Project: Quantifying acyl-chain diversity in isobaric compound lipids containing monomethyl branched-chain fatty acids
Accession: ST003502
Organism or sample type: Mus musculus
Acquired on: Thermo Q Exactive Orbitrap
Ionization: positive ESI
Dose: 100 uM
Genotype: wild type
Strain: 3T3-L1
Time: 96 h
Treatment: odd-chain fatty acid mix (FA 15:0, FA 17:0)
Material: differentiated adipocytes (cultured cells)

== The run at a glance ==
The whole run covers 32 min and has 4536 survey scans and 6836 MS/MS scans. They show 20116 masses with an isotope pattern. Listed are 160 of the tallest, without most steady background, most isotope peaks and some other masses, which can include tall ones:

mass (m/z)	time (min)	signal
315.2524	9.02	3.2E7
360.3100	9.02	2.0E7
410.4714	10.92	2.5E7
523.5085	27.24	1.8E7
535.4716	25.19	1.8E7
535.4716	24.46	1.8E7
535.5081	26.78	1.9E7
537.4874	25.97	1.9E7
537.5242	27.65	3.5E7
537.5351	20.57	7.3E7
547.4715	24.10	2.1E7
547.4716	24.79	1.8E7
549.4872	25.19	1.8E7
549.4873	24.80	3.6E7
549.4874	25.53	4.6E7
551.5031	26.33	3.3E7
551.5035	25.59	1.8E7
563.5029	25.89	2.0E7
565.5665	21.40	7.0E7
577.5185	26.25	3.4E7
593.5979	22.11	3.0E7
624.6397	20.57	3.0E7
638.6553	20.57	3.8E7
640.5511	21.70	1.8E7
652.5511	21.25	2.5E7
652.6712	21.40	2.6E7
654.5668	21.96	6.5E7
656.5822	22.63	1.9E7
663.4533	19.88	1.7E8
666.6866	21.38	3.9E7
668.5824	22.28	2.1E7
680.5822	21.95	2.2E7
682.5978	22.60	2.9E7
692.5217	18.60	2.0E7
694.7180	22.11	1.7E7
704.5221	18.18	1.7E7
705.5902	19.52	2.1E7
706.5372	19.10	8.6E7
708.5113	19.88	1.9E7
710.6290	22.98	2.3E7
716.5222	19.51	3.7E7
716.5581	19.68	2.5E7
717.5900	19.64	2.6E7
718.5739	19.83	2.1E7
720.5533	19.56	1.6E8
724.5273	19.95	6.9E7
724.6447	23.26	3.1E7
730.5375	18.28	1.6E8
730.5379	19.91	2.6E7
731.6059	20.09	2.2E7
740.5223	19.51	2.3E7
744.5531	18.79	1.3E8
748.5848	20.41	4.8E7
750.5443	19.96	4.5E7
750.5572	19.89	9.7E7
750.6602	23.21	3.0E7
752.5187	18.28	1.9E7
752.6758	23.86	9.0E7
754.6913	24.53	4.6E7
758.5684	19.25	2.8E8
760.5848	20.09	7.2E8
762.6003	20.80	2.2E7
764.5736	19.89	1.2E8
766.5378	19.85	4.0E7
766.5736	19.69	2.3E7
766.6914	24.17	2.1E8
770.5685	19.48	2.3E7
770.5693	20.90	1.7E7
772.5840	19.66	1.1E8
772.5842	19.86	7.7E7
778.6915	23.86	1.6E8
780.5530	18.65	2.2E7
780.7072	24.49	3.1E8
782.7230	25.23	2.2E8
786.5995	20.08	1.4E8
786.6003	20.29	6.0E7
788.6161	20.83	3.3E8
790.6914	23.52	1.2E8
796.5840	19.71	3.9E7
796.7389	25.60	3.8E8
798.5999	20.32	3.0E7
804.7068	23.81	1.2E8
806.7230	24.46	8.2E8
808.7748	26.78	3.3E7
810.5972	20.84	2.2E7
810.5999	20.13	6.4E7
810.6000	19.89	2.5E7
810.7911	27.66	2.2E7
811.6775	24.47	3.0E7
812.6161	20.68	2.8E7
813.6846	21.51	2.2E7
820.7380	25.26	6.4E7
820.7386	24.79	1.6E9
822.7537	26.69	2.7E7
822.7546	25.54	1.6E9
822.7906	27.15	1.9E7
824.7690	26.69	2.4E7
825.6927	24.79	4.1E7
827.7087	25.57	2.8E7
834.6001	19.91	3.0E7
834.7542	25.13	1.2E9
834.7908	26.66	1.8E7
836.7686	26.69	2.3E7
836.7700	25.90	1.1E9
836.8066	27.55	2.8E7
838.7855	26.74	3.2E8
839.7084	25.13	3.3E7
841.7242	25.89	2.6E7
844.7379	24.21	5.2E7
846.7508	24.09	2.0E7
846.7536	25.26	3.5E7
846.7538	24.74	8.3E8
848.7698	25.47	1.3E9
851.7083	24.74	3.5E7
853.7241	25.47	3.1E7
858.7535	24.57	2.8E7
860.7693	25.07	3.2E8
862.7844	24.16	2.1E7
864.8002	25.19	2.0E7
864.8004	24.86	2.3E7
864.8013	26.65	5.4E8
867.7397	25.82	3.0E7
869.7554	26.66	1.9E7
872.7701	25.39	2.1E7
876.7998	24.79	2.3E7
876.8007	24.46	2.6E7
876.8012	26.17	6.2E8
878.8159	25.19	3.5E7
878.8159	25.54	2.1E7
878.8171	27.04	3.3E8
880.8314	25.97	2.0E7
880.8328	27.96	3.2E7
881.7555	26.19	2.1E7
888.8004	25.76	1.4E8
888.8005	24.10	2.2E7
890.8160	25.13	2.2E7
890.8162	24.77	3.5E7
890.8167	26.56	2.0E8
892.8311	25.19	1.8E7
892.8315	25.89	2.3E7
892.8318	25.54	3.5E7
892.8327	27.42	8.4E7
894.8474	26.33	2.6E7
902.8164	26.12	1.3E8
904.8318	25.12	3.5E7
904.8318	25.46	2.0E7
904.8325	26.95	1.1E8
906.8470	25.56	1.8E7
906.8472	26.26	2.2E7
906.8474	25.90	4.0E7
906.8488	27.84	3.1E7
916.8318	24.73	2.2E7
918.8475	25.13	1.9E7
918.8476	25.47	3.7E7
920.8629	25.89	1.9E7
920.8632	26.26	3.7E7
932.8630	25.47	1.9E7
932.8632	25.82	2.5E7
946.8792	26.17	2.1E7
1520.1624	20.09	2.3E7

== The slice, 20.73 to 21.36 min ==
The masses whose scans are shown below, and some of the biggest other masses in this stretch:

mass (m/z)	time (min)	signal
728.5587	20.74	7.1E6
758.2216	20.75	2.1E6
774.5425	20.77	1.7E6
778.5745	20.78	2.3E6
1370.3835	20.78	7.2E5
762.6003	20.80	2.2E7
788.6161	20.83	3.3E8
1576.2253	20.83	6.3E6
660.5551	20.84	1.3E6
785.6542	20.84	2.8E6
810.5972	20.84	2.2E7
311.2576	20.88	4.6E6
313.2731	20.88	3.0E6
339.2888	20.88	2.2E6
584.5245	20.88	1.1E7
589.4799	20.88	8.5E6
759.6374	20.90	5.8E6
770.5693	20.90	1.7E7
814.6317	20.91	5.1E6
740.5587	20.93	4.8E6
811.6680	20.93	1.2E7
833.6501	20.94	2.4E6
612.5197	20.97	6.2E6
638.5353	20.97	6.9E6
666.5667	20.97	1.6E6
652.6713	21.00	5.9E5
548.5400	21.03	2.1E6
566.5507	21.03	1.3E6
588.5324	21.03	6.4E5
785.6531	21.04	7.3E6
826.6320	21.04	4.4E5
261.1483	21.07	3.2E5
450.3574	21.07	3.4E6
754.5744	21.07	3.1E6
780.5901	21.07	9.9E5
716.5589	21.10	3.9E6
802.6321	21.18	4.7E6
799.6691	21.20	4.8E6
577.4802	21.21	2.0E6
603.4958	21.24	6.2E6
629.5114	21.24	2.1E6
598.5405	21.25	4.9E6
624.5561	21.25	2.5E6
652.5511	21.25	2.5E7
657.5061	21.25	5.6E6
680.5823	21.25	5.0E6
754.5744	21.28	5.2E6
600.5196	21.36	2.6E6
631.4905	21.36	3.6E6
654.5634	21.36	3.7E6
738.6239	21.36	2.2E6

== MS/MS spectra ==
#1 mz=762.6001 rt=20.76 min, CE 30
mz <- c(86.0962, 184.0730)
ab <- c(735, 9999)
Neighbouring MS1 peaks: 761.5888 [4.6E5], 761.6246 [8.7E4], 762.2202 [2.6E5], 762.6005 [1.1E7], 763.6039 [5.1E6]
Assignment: Lipid PC 34:0 (C42H84NO8P, [M+H]+); chains and positions are not fixed.
Peaks:
  86.0962 = C5H12N+
  184.0730 = C5H15NO4P+

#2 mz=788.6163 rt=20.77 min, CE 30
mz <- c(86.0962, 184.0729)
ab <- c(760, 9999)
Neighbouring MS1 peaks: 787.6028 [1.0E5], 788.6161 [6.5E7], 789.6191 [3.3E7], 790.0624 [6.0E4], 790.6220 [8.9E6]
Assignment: Lipid PC 36:1 (C44H86NO8P, [M+H]+); chains and positions are not fixed.
Peaks:
  86.0962 = C5H12N+
  184.0729 = C5H15NO4P+

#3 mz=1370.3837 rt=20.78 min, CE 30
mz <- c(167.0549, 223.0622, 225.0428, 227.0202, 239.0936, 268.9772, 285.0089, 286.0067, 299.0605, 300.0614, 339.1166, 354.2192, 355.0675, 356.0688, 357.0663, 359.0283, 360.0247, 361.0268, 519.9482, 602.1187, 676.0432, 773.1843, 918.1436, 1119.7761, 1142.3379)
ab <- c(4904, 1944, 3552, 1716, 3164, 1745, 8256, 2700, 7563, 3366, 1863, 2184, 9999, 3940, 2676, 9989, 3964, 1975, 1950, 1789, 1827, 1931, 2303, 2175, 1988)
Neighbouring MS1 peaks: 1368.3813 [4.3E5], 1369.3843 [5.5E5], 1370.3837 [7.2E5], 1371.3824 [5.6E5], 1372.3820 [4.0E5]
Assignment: Likely siloxane background ion.

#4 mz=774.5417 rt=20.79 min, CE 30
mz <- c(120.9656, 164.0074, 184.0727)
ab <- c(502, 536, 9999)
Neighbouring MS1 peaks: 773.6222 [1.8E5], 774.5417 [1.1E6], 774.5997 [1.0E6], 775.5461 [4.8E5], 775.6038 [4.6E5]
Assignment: Best ion formula, uncertain: C43H78NNaO7P+. Another ion of the same compound would help confirm this.
Peaks:
  164.0074 = C2H8NNaO4P+

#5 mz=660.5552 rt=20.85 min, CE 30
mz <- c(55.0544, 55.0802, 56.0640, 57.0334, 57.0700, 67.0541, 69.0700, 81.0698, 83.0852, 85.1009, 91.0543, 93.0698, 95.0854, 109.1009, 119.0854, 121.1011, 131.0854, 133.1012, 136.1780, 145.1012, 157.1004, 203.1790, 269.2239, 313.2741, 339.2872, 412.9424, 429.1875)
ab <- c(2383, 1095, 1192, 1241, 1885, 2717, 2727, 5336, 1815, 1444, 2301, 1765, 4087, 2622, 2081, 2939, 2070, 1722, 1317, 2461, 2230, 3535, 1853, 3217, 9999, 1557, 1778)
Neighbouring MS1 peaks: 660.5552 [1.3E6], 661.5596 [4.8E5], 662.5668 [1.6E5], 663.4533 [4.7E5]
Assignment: The ion is C41H74NO5+. Class: Glycerolipids.
Peaks:
  55.0544 = C4H7+
  57.0334 = C3H5O+
  57.0700 = C4H9+
  67.0541 = C5H7+
  69.0700 = C5H9+
  81.0698 = C6H9+
  83.0852 = C6H11+
  85.1009 = C6H13+
  91.0543 = C7H7+
  93.0698 = C7H9+
  95.0854 = C7H11+
  109.1009 = C8H13+
  119.0854 = C9H11+
  121.1011 = C9H13+
  131.0854 = C10H11+
  133.1012 = C10H13+
  145.1012 = C11H13+
  157.1004 = C12H13+
  203.1790 = C15H23+
  313.2741 = C19H37O3+

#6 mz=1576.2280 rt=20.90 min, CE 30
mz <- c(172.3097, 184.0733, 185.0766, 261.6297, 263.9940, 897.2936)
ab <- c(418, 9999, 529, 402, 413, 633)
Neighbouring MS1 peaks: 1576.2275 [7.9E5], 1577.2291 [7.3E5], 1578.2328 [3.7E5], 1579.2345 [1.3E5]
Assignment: Elutes with scan 2, and together they fit one molecule, C44H86NO8P, as [M+H]+ there and [2M+H]+ here. Probably PC 36:1, C44H86NO8P, as [2M+H]+. Another ion of the same compound would help confirm this.
Peaks:
  184.0733 = C5H15NO4P+

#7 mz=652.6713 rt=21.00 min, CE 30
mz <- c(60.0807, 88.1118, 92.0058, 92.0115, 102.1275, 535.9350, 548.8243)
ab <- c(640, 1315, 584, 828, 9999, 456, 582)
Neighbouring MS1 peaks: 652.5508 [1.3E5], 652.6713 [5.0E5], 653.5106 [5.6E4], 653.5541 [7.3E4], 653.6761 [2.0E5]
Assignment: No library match. Candidate ion formulas, none certain: C41H86N3O2+ 0.27. Fragments with one fitting formula: 102.1275 C6H16N+, 88.1118 C5H14N+, 60.0807 C3H10N+.

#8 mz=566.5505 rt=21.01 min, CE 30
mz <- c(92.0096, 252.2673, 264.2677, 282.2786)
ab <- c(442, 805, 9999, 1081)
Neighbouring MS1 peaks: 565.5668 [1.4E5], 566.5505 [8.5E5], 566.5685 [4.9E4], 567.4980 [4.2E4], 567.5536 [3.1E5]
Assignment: Level 3: Cer 18:1;O2/18:0 | C36H71NO3 | [M+H]+.
Peaks:
  252.2673 = C17H34N+
  264.2677 = C18H34N+
  282.2786 = C18H36NO+

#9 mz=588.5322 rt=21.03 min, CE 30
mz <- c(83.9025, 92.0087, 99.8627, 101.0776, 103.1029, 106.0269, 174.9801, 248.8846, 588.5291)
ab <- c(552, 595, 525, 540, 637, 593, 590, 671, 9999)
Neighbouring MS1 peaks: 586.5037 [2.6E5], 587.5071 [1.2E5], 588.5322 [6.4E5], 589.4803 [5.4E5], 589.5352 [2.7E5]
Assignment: Comes out with scan 8, and the two masses fit one molecule, C36H71NO3, as [M+H]+ there and [M+Na]+ here. That would make the ion C36H71NNaO3+.

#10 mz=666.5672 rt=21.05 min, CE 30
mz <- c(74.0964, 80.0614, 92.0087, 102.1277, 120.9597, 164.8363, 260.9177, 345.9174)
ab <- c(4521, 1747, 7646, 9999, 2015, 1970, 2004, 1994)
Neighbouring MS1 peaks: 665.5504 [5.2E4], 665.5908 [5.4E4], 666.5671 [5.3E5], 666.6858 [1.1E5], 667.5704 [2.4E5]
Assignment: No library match. Formula: undetermined. Fragments with one fitting formula: 102.1277 C6H16N+, 74.0964 C4H12N+.

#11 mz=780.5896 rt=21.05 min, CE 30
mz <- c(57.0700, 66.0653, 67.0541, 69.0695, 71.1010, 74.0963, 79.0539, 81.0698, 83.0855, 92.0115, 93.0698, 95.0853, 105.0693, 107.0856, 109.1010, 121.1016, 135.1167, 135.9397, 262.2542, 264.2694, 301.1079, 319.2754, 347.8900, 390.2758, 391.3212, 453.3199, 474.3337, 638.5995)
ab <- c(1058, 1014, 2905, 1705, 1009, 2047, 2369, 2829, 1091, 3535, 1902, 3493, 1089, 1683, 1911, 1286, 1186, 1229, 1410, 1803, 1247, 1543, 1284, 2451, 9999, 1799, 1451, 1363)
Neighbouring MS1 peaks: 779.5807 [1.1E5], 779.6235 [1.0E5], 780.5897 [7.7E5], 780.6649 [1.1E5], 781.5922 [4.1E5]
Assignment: Best ion formula, uncertain: C45H83NO7P+. Class: Glycerophospholipids.
Peaks:
  57.0700 = C4H9+
  67.0541 = C5H7+
  69.0695 = C5H9+
  74.0963 = C4H12N+
  79.0539 = C6H7+
  81.0698 = C6H9+
  83.0855 = C6H11+
  93.0698 = C7H9+
  95.0853 = C7H11+
  105.0693 = C8H9+
  107.0856 = C8H11+
  109.1010 = C8H13+
  121.1016 = C9H13+
  135.1167 = C10H15+
  390.2758 = C20H41NO4P+
  391.3212 = C25H43O3+
  474.3337 = C25H49NO5P+

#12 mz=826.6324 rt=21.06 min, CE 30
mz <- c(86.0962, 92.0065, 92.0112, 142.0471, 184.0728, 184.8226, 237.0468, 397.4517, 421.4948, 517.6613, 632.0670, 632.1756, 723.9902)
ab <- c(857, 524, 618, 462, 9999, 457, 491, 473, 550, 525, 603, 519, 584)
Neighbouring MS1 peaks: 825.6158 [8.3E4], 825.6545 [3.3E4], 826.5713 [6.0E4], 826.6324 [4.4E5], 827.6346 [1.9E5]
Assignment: Best ion formula, uncertain: C47H89NO8P+. Class: Glycerophospholipids.
Peaks:
  86.0962 = C5H12N+
  184.0728 = C5H15NO4P+

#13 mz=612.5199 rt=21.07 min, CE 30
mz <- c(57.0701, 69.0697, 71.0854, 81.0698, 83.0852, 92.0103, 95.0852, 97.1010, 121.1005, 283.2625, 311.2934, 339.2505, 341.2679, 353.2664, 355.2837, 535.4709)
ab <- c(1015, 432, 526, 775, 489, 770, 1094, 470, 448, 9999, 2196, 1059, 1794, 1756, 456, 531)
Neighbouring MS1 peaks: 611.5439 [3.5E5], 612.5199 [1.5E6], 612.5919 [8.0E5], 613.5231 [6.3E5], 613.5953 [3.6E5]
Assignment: Best ion formula, uncertain: C36H70NO6+.
Peaks:
  57.0701 = C4H9+
  69.0697 = C5H9+
  71.0854 = C5H11+
  81.0698 = C6H9+
  83.0852 = C6H11+
  95.0852 = C7H11+
  97.1010 = C7H13+
  121.1005 = C9H13+
  283.2625 = C18H35O2+
  311.2934 = C20H39O2+
  341.2679 = C20H37O4+
  355.2837 = C21H39O4+
  535.4709 = C34H63O4+ (C2H7NO2 lost)

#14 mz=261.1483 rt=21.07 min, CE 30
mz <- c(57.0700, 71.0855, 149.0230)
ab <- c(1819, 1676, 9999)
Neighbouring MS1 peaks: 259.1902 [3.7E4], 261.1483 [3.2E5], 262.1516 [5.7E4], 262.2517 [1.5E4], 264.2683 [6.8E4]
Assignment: The ion is C16H21O3+.
Peaks:
  57.0700 = C4H9+
  71.0855 = C5H11+ (C11H10O3 lost)
  149.0230 = C8H5O3+ (C8H16 lost)

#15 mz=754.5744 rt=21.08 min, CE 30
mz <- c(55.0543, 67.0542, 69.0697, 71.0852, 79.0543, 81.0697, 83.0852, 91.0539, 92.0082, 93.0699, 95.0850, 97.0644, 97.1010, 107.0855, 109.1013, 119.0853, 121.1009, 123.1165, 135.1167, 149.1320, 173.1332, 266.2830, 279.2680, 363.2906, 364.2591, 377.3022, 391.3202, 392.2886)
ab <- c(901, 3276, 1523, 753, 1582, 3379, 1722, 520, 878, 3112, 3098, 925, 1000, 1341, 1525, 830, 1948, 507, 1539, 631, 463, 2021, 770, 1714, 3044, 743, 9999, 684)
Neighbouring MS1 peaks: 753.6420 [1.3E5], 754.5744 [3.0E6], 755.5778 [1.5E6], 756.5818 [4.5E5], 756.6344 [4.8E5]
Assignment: The ion is C43H81NO7P+. Class: Glycerophospholipids.
Peaks:
  55.0543 = C4H7+
  67.0542 = C5H7+
  69.0697 = C5H9+
  71.0852 = C5H11+
  79.0543 = C6H7+
  81.0697 = C6H9+
  83.0852 = C6H11+
  91.0539 = C7H7+
  93.0699 = C7H9+
  95.0850 = C7H11+
  97.0644 = C6H9O+
  97.1010 = C7H13+
  107.0855 = C8H11+
  109.1013 = C8H13+
  119.0853 = C9H11+
  121.1009 = C9H13+
  123.1165 = C9H15+
  135.1167 = C10H15+
  149.1320 = C11H17+
  266.2830 = C18H36N+
  279.2680 = C19H35O+
  363.2906 = C26H37N+•
  364.2591 = C18H39NO4P+
  391.3202 = C25H43O3+

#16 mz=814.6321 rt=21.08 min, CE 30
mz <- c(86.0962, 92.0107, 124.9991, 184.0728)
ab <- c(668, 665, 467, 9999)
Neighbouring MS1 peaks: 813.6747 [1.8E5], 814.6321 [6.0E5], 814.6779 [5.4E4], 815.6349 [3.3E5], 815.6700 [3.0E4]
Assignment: [M+H]+ of PC 38:2, C46H88NO8P (rule-based lipid annotation). Only the total of carbons and double bonds is known.
Peaks:
  86.0962 = C5H12N+
  124.9991 = C2H6O4P+
  184.0728 = C5H15NO4P+

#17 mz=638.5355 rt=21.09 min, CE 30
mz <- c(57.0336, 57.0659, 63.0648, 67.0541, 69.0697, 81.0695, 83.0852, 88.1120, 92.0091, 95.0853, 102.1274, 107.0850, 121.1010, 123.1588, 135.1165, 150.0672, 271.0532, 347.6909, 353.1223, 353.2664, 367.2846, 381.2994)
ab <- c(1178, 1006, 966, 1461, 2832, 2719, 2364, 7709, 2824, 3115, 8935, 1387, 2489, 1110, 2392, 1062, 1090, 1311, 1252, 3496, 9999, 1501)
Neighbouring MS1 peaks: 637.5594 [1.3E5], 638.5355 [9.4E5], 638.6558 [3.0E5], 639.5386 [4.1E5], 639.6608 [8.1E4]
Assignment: The ion is C38H72NO6+. Class: Glycerolipids.
Peaks:
  57.0336 = C3H5O+
  67.0541 = C5H7+
  69.0697 = C5H9+
  81.0695 = C6H9+
  83.0852 = C6H11+
  95.0853 = C7H11+
  107.0850 = C8H11+
  121.1010 = C9H13+
  135.1165 = C10H15+
  150.0672 = C9H10O2+•
  367.2846 = C22H39O4+
  381.2994 = C23H41O4+

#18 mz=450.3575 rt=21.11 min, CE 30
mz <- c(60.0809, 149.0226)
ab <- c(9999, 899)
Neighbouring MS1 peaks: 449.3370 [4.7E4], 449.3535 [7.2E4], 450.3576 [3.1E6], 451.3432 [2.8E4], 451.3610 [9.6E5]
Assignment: The ion is C27H48NO4+.
Peaks:
  60.0809 = C3H10N+
  149.0226 = C8H5O3+

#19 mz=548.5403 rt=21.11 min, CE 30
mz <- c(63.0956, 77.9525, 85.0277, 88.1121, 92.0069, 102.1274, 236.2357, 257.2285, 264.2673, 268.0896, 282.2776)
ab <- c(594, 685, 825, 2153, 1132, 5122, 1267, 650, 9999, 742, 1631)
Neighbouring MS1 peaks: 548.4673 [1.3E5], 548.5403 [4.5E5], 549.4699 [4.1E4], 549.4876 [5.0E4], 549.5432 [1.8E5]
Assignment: The ion is C36H70NO2+. Class: Sphingolipids.
Peaks:
  85.0277 = C4H5O2+
  88.1121 = C5H14N+
  102.1274 = C6H16N+
  264.2673 = C18H34N+
  282.2776 = C18H36NO+

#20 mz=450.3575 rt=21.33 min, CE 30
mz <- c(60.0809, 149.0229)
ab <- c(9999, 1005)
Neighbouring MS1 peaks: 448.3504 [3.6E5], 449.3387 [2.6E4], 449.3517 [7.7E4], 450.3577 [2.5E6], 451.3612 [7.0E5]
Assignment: The ion is C27H48NO4+.
Peaks:
  60.0809 = C3H10N+
  149.0229 = C8H5O3+

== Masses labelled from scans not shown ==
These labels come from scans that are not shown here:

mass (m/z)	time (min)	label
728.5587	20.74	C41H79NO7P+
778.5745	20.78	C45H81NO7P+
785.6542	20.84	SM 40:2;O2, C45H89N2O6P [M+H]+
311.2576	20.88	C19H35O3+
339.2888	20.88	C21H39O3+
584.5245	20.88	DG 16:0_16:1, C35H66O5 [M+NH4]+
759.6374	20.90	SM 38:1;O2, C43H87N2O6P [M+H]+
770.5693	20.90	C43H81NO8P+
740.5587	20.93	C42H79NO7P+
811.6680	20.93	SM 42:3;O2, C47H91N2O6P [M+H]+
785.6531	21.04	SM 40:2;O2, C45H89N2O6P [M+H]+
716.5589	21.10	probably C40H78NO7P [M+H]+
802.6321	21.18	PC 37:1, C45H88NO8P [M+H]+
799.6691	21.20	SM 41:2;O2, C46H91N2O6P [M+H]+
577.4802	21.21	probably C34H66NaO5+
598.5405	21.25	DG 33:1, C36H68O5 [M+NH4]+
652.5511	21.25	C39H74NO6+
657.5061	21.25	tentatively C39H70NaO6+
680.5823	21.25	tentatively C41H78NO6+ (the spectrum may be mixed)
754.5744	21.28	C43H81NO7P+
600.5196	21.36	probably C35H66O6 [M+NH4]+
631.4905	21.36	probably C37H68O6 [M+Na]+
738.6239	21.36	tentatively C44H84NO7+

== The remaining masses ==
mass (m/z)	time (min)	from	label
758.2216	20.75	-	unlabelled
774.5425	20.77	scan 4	tentatively C43H78NNaO7P+
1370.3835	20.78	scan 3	probably a siloxane background ion
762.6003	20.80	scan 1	PC 34:0, C42H84NO8P [M+H]+
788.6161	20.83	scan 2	PC 36:1, C44H86NO8P [M+H]+
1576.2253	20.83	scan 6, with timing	probably [2M+H]+ of the molecule that gives 788.6161 (PC 36:1)
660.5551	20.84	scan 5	C41H74NO5+
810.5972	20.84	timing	probably [M+Na]+ of the molecule that gives 788.6161 (PC 36:1)
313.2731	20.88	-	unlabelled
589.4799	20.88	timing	probably [M+Na]+ of the molecule that gives 584.5245 (DG 16:0_16:1)
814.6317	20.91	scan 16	PC 38:2, C46H88NO8P [M+H]+
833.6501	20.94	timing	probably [M+Na]+ of the molecule that gives 811.6680 (SM 42:3;O2)
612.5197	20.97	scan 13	tentatively C36H70NO6+
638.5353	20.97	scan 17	C38H72NO6+
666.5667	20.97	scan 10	unlabelled
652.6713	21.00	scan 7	unlabelled
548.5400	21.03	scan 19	C36H70NO2+
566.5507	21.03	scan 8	Cer 18:1;O2/18:0, C36H71NO3 [M+H]+
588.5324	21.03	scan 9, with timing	probably [M+Na]+ of the molecule that gives 566.5507 (Cer 18:1;O2/18:0)
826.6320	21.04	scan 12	tentatively C47H89NO8P+
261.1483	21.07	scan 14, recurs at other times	C16H21O3+ (perhaps background, or a peak's tail)
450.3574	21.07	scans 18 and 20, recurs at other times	C27H48NO4+ (perhaps background, or a peak's tail)
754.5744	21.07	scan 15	C43H81NO7P+
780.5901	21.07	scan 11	tentatively C45H83NO7P+
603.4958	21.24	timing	probably [M+Na]+ of the molecule that gives 598.5405 (DG 33:1)
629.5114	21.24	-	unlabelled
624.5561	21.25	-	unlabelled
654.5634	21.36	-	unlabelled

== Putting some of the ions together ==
- At 20.83 min, 3 masses probably come from one molecule, PC 36:1 (C44H86NO8P): 788.6161 [M+H]+, 810.5972 [M+Na]+ and 1576.2253 [2M+H]+.
- At 20.88 min, 2 masses probably come from one molecule, DG 16:0_16:1 (C35H66O5): 584.5245 [M+NH4]+ and 589.4799 [M+Na]+.
- At 20.93 min, 2 masses probably come from one molecule, SM 42:3;O2 (C47H91N2O6P): 811.6680 [M+H]+ and 833.6501 [M+Na]+.
- At 21.03 min, 2 masses probably come from one molecule, Cer 18:1;O2/18:0 (C36H71NO3): 566.5507 [M+H]+ and 588.5324 [M+Na]+.
- At 21.25 min, 2 masses probably come from one molecule, DG 33:1 (C36H68O5): 598.5405 [M+NH4]+ and 603.4958 [M+Na]+.